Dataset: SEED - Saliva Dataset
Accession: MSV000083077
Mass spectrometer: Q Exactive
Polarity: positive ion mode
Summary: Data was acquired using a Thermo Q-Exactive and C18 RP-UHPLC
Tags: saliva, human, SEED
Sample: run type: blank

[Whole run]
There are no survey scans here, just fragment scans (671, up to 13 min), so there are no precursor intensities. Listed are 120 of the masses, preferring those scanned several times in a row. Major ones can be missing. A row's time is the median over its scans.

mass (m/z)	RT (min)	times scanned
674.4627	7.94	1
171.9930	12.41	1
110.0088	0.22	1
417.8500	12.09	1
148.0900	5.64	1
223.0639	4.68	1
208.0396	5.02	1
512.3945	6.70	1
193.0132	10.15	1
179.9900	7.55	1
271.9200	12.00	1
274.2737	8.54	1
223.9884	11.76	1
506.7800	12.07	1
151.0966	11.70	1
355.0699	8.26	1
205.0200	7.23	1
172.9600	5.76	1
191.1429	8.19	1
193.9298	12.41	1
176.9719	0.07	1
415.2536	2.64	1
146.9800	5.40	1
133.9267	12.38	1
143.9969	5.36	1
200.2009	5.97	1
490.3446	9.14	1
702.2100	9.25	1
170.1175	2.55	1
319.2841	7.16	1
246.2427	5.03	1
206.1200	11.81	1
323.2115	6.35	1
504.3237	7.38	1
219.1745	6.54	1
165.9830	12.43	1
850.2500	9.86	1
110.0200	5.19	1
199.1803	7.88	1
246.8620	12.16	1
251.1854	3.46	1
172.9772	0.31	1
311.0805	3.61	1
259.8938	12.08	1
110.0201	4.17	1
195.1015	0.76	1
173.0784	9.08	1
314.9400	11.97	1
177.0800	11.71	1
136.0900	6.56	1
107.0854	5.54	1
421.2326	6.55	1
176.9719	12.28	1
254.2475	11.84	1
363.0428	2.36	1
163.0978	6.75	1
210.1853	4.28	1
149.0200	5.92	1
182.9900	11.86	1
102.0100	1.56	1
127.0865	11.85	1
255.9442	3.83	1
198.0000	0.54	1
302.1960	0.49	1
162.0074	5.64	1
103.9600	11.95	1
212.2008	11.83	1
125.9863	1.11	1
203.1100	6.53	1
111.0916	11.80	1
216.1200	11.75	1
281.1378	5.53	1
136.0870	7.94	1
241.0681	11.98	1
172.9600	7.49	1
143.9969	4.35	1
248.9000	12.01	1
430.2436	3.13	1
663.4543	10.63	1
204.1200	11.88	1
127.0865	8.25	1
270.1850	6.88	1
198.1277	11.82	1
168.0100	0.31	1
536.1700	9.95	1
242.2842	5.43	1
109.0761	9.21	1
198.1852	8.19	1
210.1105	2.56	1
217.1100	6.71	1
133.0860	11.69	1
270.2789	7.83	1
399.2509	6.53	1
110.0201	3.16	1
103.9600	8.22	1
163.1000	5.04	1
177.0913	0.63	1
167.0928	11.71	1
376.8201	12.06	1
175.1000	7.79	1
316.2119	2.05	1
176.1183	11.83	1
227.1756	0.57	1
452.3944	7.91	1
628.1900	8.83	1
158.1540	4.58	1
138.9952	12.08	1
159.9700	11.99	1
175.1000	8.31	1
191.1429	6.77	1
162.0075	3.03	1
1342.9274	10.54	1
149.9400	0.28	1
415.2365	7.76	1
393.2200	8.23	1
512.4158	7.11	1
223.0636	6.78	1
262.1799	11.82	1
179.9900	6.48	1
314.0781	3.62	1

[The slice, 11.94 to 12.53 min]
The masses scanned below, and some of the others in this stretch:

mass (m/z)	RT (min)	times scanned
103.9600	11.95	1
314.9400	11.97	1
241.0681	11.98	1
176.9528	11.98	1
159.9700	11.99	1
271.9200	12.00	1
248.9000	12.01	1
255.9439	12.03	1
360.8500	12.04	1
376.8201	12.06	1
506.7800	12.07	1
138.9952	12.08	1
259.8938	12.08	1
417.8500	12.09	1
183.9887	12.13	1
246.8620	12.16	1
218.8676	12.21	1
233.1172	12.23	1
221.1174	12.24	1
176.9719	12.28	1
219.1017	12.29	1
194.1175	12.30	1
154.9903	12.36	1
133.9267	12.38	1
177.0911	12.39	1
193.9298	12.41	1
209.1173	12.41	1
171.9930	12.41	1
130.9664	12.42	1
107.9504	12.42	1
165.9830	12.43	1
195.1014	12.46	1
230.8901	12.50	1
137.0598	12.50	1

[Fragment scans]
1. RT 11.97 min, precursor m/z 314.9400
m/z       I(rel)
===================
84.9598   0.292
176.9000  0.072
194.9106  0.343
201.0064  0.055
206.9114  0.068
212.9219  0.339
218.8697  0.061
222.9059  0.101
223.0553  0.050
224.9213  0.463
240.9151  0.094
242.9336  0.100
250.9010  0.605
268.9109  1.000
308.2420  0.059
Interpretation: Likely inorganic or metal-containing ion. (p = 0.80)

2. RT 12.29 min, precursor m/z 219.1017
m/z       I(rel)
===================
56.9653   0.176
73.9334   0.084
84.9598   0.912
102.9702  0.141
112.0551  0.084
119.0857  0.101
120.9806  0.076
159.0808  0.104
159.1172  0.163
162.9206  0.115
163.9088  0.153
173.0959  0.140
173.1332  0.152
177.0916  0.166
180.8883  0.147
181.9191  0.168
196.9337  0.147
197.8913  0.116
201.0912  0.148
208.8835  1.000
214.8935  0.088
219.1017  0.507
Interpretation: Tentative composition C13H15O3+. This spectrum alone may not be enough to confirm it. Some main peaks are unassigned, so the spectrum may be mixed.

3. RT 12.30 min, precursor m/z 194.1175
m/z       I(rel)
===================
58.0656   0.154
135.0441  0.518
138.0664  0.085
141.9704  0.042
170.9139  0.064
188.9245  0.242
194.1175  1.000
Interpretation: [M]+ of C11H16NO2; a weak lead is (4-carboxyphenyl)methyl-trimethylazanium, C[N+](C)(C)Cc1ccc(C(=O)O)cc1 or something close to it. (p = 0.51).
Annotated peaks:
- 58.0656: C3H8N+
- 135.0441: C8H7O2+
- 194.1175: C11H16NO2+ (precursor)
Possible structures for C11H16NO2 [M]+ (probability):
- (4-carboxyphenyl)methyl-trimethylazanium, C[N+](C)(C)Cc1ccc(C(=O)O)cc1 48%
- (3-carboxyphenyl)methyl-trimethylazanium, C[N+](C)(C)Cc1cccc(C(=O)O)c1 3%
- other 49%

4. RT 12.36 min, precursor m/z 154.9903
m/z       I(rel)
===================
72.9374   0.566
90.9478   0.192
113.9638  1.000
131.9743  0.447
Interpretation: Likely inorganic or metal-containing ion. (p = 0.80)

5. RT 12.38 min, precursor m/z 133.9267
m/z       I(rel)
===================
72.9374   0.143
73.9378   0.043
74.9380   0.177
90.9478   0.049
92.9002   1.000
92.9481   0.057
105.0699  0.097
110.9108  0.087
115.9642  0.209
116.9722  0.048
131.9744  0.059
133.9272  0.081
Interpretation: Likely inorganic or metal-containing ion. (p = 0.80)

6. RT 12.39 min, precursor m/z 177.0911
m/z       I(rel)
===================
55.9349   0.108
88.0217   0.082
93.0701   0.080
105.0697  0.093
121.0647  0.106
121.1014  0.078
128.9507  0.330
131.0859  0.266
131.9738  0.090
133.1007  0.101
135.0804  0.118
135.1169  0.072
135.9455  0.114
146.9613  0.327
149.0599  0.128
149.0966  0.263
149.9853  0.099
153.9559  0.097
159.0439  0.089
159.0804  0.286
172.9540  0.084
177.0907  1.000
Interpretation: Composition C11H13O2+; not identified further. (p = 0.99).
Annotated peaks:
- 93.0701: C7H9+
- 105.0697: C8H9+
- 121.0647: C8H9O+
- 121.1014: C9H13+
- 131.0859: C10H11+
- 133.1007: C10H13+
- 135.0804: C9H11O+
- 149.0599: C9H9O2+
- 149.0966: C10H13O+
- 159.0804: C11H11O+
- 177.0907: C11H13O2+ (precursor)

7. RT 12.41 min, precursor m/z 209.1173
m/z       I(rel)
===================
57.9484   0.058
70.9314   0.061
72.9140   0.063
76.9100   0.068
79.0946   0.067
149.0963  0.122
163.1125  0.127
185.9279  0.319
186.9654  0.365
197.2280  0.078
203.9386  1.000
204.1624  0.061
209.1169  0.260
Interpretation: Tentative composition C12H17O3+. Some main peaks are unassigned, so the spectrum may be mixed.

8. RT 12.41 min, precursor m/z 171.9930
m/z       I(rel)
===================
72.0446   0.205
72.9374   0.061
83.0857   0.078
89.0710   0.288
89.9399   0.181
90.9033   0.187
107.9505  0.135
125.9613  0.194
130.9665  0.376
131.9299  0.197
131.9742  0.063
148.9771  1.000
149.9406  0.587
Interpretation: Likely inorganic or metal-containing ion. (p = 0.80)

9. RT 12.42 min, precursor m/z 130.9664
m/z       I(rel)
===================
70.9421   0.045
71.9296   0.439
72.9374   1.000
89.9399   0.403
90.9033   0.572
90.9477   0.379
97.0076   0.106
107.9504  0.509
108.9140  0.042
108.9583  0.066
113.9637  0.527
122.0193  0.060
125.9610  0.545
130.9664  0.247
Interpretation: Likely inorganic or metal-containing ion. (p = 0.80)

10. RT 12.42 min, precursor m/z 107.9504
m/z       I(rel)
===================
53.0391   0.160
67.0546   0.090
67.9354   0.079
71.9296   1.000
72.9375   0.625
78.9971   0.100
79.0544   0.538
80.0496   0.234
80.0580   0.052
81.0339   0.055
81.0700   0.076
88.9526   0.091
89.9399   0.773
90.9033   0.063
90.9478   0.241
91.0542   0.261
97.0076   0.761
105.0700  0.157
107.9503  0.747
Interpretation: Likely inorganic or metal-containing ion. (p = 0.80)

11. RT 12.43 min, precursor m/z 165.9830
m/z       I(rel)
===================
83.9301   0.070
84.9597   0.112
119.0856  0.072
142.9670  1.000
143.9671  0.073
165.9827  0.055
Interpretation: Likely inorganic or metal-containing ion. (p = 0.80)

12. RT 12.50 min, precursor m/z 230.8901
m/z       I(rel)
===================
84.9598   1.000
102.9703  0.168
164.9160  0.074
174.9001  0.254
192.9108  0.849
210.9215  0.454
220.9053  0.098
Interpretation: Likely inorganic or metal-containing ion. (p = 0.80)

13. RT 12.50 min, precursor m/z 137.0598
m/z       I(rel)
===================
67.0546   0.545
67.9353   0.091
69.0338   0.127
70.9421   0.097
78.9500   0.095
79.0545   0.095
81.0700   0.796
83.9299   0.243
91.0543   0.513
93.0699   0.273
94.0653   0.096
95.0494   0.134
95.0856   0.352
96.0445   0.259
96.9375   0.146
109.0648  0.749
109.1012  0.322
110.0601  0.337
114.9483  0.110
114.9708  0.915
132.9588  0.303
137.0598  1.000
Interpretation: Composition C8H9O2+; not identified further.

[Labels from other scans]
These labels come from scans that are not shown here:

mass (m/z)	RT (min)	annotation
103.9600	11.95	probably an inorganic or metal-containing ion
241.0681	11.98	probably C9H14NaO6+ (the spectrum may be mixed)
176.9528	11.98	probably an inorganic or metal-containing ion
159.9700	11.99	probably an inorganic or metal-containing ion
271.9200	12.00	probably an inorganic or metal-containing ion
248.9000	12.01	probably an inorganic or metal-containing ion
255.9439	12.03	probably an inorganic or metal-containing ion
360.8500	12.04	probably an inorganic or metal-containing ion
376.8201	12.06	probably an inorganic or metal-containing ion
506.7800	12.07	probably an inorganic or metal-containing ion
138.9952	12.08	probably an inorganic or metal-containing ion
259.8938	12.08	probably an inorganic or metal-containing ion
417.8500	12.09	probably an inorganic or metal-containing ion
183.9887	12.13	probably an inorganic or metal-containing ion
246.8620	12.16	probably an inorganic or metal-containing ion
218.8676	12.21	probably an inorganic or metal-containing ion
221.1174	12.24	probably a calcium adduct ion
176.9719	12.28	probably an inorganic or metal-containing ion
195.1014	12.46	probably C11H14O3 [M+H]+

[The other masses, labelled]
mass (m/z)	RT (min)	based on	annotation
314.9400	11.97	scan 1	probably an inorganic or metal-containing ion
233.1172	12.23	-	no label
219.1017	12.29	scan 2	tentatively C13H15O3+ (the spectrum may be mixed)
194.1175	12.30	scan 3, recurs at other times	tentatively (4-carboxyphenyl)methyl-trimethylazanium or an isomer, C11H16NO2 [M]+, usually a lab contaminant (perhaps background, or a peak's tail)
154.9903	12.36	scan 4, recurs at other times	probably an inorganic or metal-containing ion (perhaps background, or a peak's tail)
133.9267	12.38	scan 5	probably an inorganic or metal-containing ion
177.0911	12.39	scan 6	C11H13O2+
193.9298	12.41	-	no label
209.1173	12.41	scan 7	tentatively C12H17O3+ (the spectrum may be mixed)
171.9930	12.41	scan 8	probably an inorganic or metal-containing ion
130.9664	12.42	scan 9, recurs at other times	probably an inorganic or metal-containing ion (perhaps background, or a peak's tail)
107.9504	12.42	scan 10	probably an inorganic or metal-containing ion
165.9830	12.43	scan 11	probably an inorganic or metal-containing ion
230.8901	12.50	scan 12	probably an inorganic or metal-containing ion
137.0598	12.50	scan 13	probably C8H9O2+